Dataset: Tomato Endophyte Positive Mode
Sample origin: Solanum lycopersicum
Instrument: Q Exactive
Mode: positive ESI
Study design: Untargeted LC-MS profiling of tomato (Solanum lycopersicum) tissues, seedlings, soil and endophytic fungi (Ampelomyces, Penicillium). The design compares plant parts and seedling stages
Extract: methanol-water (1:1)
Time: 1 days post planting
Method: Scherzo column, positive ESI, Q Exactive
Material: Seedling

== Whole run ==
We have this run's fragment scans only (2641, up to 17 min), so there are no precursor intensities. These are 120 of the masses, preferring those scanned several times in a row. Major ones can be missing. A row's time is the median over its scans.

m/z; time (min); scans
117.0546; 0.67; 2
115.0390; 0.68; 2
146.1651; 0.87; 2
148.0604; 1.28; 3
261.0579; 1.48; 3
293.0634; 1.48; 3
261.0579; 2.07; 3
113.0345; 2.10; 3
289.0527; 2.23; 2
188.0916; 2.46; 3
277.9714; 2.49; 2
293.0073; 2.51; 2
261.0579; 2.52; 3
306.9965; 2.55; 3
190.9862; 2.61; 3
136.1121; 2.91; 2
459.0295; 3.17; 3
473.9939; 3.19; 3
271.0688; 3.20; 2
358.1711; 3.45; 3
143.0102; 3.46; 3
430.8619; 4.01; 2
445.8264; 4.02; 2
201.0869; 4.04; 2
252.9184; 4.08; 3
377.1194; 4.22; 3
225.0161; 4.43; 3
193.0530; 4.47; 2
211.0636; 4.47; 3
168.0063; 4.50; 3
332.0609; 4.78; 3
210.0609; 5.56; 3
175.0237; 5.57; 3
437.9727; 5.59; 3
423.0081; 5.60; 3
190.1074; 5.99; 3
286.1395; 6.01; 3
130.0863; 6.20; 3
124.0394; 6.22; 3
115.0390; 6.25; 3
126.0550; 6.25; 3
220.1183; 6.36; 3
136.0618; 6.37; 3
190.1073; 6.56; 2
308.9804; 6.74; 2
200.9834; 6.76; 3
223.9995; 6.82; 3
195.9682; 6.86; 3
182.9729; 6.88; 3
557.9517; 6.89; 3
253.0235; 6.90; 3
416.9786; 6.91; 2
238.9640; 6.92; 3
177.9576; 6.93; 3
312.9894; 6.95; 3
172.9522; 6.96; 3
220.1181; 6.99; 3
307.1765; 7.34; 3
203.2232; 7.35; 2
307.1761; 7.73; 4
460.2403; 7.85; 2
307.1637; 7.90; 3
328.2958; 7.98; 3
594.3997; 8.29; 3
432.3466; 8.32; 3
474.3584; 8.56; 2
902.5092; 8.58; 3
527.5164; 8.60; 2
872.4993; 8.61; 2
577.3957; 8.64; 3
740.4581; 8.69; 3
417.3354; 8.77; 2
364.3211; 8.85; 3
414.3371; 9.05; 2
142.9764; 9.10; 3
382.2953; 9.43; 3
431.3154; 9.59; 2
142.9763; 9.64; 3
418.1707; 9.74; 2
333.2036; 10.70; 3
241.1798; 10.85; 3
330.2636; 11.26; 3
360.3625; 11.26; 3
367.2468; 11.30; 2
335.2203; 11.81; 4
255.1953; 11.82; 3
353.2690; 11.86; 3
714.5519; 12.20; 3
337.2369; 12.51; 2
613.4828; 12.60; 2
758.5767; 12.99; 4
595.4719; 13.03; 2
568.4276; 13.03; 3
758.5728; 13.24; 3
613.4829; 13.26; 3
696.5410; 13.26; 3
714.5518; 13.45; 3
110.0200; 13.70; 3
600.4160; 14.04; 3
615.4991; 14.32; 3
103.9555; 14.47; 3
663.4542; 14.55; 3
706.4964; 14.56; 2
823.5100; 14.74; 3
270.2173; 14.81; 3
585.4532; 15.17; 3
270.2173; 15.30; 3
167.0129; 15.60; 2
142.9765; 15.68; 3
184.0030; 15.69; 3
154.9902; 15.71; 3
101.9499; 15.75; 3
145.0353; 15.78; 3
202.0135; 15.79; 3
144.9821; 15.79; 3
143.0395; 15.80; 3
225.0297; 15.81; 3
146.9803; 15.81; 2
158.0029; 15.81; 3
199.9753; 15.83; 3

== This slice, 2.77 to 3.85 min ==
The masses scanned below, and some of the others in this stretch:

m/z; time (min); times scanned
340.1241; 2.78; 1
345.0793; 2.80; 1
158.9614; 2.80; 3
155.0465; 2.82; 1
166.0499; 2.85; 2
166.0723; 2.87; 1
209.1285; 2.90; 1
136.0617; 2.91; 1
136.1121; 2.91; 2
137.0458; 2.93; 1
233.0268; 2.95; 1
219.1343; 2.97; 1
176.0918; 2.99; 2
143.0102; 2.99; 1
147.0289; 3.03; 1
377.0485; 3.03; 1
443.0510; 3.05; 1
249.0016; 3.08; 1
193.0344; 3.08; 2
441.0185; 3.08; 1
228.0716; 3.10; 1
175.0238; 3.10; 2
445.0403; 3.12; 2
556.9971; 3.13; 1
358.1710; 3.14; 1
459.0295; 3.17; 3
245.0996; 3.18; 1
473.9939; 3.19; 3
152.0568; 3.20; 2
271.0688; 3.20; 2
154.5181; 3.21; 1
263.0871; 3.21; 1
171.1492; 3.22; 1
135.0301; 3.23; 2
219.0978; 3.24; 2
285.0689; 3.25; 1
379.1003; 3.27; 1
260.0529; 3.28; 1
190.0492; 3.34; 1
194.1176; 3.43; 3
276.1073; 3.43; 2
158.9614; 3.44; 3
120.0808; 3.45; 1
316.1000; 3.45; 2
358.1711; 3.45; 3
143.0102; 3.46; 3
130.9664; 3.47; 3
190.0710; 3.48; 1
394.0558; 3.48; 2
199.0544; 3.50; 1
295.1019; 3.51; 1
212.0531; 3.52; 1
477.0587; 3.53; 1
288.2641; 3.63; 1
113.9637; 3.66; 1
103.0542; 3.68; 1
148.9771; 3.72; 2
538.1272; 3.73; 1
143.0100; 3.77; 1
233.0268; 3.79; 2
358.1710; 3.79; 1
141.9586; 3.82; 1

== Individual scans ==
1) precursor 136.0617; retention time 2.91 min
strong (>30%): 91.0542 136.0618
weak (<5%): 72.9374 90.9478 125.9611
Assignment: Ion formula C5H6N5+; adduct and structure open. Some main peaks are unassigned, so the spectrum may be mixed.

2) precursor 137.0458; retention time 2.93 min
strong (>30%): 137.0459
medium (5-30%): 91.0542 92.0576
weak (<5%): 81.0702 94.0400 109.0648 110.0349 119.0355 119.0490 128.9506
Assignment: Likely formula C5H4N4O ([M+H]+, ion C5H5N4O+).

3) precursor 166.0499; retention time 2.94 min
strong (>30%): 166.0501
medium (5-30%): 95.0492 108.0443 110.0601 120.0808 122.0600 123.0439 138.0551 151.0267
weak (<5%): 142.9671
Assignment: Likely formula C8H7NO3 ([M+H]+, ion C8H8NO3+). Confidence 0.87.
Ranked candidates for C8H7NO3 [M+H]+:
  Coixol, COc1ccc2nc(O)oc2c1, p=45%
  5-methoxy-3H-1,3-benzoxazol-2-one, COc1ccc2oc(=O)[nH]c2c1, p=11%
  something else, p=44%
Peak formulas, by exact mass:
  166.0501 precursor
  151.0267 C7H5NO3+•
  138.0551 C7H8NO2+ loss of CO
  123.0439 C7H7O2+ loss of HNCO
  122.0600 C7H8NO+ loss of CO2
  110.0601 C6H8NO+ loss of C2O2
  108.0443 C6H6NO+ loss of C2H2O2
  95.0492 C6H7O+ loss of C2HNO2

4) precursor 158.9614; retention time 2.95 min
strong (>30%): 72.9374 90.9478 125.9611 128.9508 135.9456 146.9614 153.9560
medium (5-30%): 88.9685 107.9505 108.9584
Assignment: Reads as salt cluster ion. Confidence 0.80.

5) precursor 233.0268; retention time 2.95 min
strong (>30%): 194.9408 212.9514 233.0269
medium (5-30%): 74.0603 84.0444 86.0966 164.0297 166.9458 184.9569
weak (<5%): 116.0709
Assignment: Reads as inorganic or metal-containing ion. Confidence 0.80.

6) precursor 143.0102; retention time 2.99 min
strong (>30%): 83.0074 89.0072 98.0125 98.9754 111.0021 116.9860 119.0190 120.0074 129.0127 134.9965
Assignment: No formula scored well. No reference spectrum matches.

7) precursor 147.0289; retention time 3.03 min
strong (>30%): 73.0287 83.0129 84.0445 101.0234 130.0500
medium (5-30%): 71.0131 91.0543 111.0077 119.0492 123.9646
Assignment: Likely formula C5H6O5 ([M+H]+, ion C5H7O5+). Confidence 0.73.
Ranked candidates for C5H6O5 [M+H]+:
  Alpha-ketoglutaric acid, O=C(O)CCC(=O)C(=O)O, p=11%
  3,4-dihydroxy-5-oxooxolane-2-carbaldehyde, O=CC1OC(=O)C(O)C1O, p=7%
  something else, p=82%
Peak formulas, by exact mass:
  111.0077 C5H3O3+ loss of 2 H2O
  101.0234 C4H5O3+ loss of CH2O2
  83.0129 C4H3O2+ loss of CH2O2 + H2O
  73.0287 C3H5O2+ loss of C2H2O3
  71.0131 C3H3O2+ loss of C2H4O3

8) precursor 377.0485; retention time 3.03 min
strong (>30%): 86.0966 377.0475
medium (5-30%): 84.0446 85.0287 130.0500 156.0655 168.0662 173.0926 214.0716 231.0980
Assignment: By mass alone: 168.0662 C8H10NO3+, 156.0655 C7H10NO3+, 130.0500 C5H8NO3+, 86.0966 C5H12N+, 85.0287 C4H5O2+, 84.0446 C4H6NO+. Candidate ion formulas, none certain: C11H14N4O9P+, score 0.23. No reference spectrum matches.

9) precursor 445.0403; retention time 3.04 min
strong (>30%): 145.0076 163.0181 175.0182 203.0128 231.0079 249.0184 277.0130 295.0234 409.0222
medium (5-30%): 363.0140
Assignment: Candidate ion formulas, none certain: C12H19N2O12P2+, score 0.83. The first would be C12H18N2O12P2 as [M+H]+. If C12H19N2O12P2+: assigned ions: 363.0140 C11H13N2O8P2+, 295.0234 C8H13N2O6P2+, 277.0130 C8H11N2O5P2+, 249.0184 C7H11N2O4P2+, 231.0079 C7H9N2O3P2+. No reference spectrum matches.

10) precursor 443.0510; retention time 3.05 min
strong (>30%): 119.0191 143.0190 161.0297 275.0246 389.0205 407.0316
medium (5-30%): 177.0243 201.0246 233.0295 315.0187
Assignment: Precursor loses 2 H2O to 407.0316, 3 H2O to 389.0205. No formula scored well. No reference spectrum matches.

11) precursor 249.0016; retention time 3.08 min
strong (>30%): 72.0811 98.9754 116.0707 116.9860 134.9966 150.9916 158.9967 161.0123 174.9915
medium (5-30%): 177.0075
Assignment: No formula scored well. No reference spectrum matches.

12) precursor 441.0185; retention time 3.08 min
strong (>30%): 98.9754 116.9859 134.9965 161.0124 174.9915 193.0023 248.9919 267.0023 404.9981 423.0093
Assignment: Precursor loses H2O to 423.0093, 2 H2O to 404.9981. No formula scored well. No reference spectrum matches.

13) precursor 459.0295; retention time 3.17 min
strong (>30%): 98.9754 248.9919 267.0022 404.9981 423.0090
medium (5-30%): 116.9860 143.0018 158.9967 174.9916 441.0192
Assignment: Ion C10H21O16P2+; neutral C10H20O16P2, RDBE 2; structure open.
Peak formulas, by exact mass:
  441.0192 C10H19O15P2+ loss of H2O
  423.0090 C10H17O14P2+ loss of 2 H2O
  404.9981 C10H15O13P2+ loss of 3 H2O
  267.0022 C4H13O9P2+
  248.9919 C4H11O8P2+
  174.9916 C2H9O5P2+
  158.9967 C2H9O4P2+
  143.0018 C2H9O3P2+
  116.9860 H7O3P2+

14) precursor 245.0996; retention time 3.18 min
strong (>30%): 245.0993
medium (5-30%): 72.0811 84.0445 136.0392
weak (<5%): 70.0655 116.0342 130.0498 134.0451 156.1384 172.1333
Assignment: By mass alone: 84.0445 C4H6NO+, 72.0811 C4H10N+, 70.0655 C4H8N+. No formula scored well. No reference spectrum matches.

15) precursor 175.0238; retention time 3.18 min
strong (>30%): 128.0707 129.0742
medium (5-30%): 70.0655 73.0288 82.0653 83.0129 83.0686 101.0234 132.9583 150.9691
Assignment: Ion formula probably C6H7O6+. Some main peaks are unassigned, so the spectrum may be mixed.

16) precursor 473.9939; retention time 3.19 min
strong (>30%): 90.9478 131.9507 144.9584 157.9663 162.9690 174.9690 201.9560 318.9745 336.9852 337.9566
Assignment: Reads as inorganic or metal-containing ion. Confidence 0.80.

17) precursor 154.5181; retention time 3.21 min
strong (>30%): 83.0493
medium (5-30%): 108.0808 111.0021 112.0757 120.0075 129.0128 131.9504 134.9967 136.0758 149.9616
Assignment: No formula scored well. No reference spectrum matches.

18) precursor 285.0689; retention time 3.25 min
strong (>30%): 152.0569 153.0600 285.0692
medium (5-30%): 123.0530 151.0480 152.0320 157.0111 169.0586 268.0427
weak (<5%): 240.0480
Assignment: Ion formula probably C9H14N2NaO7+.

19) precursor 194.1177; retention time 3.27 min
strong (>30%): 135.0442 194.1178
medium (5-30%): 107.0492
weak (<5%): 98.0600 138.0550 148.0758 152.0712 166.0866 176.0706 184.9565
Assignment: [M]+ of C11H16NO2; a weak lead is (4-carboxyphenyl)methyl-trimethylazanium, C[N+](C)(C)Cc1ccc(C(=O)O)cc1 or something close to it. Confidence 0.52.
Ranked candidates for C11H16NO2 [M]+:
  (4-carboxyphenyl)methyl-trimethylazanium, C[N+](C)(C)Cc1ccc(C(=O)O)cc1, p=34%
  (3-carboxyphenyl)methyl-trimethylazanium, C[N+](C)(C)Cc1cccc(C(=O)O)c1, p=6%
  something else, p=60%
Peak formulas, by exact mass:
  194.1178 precursor
  135.0442 C8H7O2+ loss of C3H9N
  107.0492 C7H7O+ loss of C4H9NO

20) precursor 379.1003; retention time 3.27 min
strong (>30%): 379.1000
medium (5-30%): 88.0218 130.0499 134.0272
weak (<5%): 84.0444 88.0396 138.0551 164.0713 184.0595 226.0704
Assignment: Ion formula C13H24KO10+; adduct and structure open. This ion alone may not settle the call.

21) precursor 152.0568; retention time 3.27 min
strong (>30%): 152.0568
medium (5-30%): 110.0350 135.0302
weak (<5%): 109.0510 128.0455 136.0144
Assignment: Ion formula C5H6N5O+; adduct and structure open. Confidence 1.00.
Peak formulas, by exact mass:
  152.0568 precursor
  135.0302 C5H3N4O+ loss of NH3
  110.0350 C4H4N3O+ loss of CH2N2
  109.0510 C4H5N4+ loss of HNCO

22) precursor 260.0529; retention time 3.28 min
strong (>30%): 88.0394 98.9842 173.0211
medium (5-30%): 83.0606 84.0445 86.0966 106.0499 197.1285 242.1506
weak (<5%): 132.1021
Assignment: [M+H]+ of C6H14NO8P, probably glycero-3-phosphoserine, NC(COP(=O)(O)OCC(O)CO)C(=O)O. Confidence 0.74. Class: Glycerophospholipids.
Ranked candidates for C6H14NO8P [M+H]+:
  glycero-3-phosphoserine, NC(COP(=O)(O)OCC(O)CO)C(=O)O, p=74%
  NC(COP(=O)(O)OC(CO)CO)C(=O)O, p=5%
  something else, p=21%
Peak formulas, by exact mass:
  173.0211 C3H10O6P+ loss of C3H5NO2
  106.0499 C3H8NO3+
  98.9842 H4O4P+
  88.0394 C3H6NO2+
  86.0966 C5H12N+
  84.0445 C4H6NO+

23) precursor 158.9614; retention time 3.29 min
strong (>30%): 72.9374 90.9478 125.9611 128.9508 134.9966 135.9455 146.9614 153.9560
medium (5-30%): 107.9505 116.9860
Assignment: Reads as salt cluster ion. Confidence 0.80.

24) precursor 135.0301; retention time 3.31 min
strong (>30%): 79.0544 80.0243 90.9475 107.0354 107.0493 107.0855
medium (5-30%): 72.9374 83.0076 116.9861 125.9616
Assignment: Ion formula C5H3N4O+; adduct and structure open. This scan alone may not settle the call. Some main peaks are unassigned, so the spectrum may be mixed.

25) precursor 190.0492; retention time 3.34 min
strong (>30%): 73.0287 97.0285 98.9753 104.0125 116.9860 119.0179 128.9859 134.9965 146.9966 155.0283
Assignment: By mass alone: 97.0285 C5H5O2+, 73.0287 C3H5O2+. No formula scored well. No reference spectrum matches.

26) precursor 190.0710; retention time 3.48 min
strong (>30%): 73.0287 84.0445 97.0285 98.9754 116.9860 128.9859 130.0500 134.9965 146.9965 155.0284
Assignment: [M+H]+ of C7H11NO5; best candidate, uncertain: N-acetyl-dl-glutamic acid, CC(=O)NC(CCC(=O)O)C(=O)O. Some main peaks are unassigned, so the spectrum may be mixed.

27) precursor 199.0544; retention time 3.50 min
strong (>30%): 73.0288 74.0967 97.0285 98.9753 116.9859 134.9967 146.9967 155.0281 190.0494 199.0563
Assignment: By mass alone: 97.0285 C5H5O2+, 73.0288 C3H5O2+. No formula scored well. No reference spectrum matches.

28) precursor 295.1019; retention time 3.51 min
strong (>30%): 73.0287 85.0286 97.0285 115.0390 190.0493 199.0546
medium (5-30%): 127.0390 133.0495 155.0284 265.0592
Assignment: Precursor loses C6H10O5 to 133.0495, C6H12O6 to 115.0390. By mass alone: 127.0390 C6H7O3+, 115.0390 C5H7O3+, 97.0285 C5H5O2+, 85.0286 C4H5O2+, 73.0287 C3H5O2+. No formula scored well. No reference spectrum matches.

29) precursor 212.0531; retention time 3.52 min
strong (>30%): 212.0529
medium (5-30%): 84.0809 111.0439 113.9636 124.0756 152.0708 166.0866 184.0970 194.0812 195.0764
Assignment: Appears at about the same time as scan 26, and together they fit one molecule, C7H11NO5, as [M+H]+ there and [M+Na]+ here. So this ion is probably C7H11NNaO5+.

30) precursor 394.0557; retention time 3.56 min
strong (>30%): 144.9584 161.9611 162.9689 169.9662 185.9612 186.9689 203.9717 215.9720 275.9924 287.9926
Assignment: Reads as inorganic or metal-containing ion. Confidence 0.80.

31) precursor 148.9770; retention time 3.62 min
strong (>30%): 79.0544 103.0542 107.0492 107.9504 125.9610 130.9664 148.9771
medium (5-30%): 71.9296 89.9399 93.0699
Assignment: Reads as iron adduct ion (FeC2H7NO3+). Confidence 0.97.

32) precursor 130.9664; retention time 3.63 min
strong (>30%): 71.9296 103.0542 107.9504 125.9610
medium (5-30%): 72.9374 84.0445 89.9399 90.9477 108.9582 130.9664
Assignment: Reads as inorganic or metal-containing ion. Confidence 0.80.

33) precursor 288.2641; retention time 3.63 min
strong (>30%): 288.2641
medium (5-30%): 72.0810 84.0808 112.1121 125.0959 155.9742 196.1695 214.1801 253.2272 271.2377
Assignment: Likely formula C15H33N3O2 ([M+H]+, ion C15H34N3O2+). Confidence 0.93.
Peak formulas, by exact mass:
  288.2641 precursor
  271.2377 C15H31N2O2+ loss of NH3
  253.2272 C15H29N2O+ loss of H2O + NH3
  214.1801 C12H24NO2+ loss of C3H10N2
  196.1695 C12H22NO+
  125.0959 C8H13O+
  112.1121 C7H14N+
  84.0808 C5H10N+
  72.0810 C4H10N+

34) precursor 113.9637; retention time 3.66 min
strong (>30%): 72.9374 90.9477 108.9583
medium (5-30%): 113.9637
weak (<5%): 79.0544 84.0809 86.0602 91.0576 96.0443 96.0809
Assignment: Reads as iron adduct ion (FeC2H4NO+). Confidence 0.97.

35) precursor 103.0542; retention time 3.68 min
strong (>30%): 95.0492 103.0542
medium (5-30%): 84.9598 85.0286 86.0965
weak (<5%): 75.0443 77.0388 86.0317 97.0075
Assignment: By mass alone: 77.0388 C6H5+. No formula scored well. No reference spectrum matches.

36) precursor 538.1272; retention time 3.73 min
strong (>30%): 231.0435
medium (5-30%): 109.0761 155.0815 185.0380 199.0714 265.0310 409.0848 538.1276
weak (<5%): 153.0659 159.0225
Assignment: Likely formula C18H27N5O10S2 ([M+H]+, ion C18H28N5O10S2+). Confidence 0.93.
Peak formulas, by exact mass:
  538.1276 precursor
  409.0848 C13H21N4O7S2+
  199.0714 C8H11N2O4+
  155.0815 C7H11N2O2+
  153.0659 C7H9N2O2+
  109.0761 C6H9N2+

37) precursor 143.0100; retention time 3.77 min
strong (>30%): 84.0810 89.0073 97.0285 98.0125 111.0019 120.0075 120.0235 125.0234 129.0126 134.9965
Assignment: No formula scored well. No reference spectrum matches.

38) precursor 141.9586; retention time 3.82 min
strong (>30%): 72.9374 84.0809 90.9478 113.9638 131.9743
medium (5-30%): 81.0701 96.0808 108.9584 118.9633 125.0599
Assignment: Reads as inorganic or metal-containing ion. Confidence 0.80.

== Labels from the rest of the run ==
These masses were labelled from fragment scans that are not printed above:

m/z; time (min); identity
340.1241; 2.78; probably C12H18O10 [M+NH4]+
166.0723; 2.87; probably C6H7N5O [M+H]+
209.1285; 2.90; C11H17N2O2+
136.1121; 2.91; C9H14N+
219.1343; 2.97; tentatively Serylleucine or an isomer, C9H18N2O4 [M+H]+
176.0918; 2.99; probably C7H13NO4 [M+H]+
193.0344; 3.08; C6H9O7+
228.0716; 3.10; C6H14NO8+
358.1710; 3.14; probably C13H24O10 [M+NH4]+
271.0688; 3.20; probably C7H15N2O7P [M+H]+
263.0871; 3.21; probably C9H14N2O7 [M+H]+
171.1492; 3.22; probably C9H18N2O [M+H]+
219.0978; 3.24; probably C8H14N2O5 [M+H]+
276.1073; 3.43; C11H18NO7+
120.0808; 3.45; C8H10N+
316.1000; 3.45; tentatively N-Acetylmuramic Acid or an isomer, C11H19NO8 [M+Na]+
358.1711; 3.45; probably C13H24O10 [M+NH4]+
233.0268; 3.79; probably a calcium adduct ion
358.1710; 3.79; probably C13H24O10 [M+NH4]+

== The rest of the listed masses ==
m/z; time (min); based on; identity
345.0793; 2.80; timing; probably [M+Na]+ of the molecule that gives 340.1241 (C12H18O10)
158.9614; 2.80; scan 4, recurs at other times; probably a salt cluster ion (perhaps background, or a peak's tail)
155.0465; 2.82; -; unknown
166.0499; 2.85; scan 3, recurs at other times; probably C8H7NO3 [M+H]+ (perhaps background, or a peak's tail)
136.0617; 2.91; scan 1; probably C5H6N5+ (the spectrum may be mixed)
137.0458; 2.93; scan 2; probably C5H4N4O [M+H]+
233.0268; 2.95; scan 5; probably an inorganic or metal-containing ion
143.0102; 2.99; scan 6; unknown
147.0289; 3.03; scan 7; probably C5H6O5 [M+H]+
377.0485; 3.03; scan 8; unknown
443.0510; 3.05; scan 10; unknown
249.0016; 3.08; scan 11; unknown
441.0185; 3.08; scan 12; unknown
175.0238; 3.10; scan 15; tentatively C6H7O6+ (the spectrum may be mixed)
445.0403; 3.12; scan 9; unknown
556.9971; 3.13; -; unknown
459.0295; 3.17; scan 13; C10H21O16P2+
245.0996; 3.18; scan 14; unknown
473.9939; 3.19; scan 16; probably an inorganic or metal-containing ion
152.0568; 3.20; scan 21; C5H6N5O+
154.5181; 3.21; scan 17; unknown
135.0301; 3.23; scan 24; probably C5H3N4O+ (the spectrum may be mixed)
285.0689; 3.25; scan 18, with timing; probably [M+Na]+ of the molecule that gives 263.0871 (C9H14N2O7)
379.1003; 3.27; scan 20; probably C13H24KO10+
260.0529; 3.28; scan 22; likely glycero-3-phosphoserine, C6H14NO8P [M+H]+
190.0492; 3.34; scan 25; unknown
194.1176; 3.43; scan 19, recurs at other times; tentatively (4-carboxyphenyl)methyl-trimethylazanium or an isomer, C11H16NO2 [M]+, usually a lab contaminant (perhaps background, or a peak's tail)
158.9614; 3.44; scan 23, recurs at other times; probably a salt cluster ion (perhaps background, or a peak's tail)
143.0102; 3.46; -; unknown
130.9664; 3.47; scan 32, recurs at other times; probably an inorganic or metal-containing ion (perhaps background, or a peak's tail)
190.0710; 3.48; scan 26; tentatively N-acetyl-dl-glutamic acid, C7H11NO5 [M+H]+ (the spectrum may be mixed)
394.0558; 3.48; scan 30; probably an inorganic or metal-containing ion
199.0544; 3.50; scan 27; unknown
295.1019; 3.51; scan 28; unknown
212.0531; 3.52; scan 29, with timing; probably [M+Na]+ of the molecule that gives 190.0710 (tentatively N-acetyl-dl-glutamic acid)
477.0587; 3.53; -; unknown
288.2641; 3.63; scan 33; probably C15H33N3O2 [M+H]+
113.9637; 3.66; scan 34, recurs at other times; probably an iron adduct ion (perhaps background, or a peak's tail)
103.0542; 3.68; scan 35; unknown
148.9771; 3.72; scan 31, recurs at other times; probably an iron adduct ion (perhaps background, or a peak's tail)
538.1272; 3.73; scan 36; probably C18H27N5O10S2 [M+H]+
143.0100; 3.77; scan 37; unknown
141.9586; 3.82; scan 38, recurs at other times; probably an inorganic or metal-containing ion (perhaps background, or a peak's tail)

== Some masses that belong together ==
- At 2.78 min, 2 masses probably come from one molecule, C12H18O10: 340.1241 [M+NH4]+ and 345.0793 [M+Na]+.
- At 3.21 min, 2 masses probably come from one molecule, C9H14N2O7: 263.0871 [M+H]+ and 285.0689 [M+Na]+.
- At 3.48 min, 2 masses probably come from one molecule, tentatively N-acetyl-dl-glutamic acid (C7H11NO5): 190.0710 [M+H]+ and 212.0531 [M+Na]+.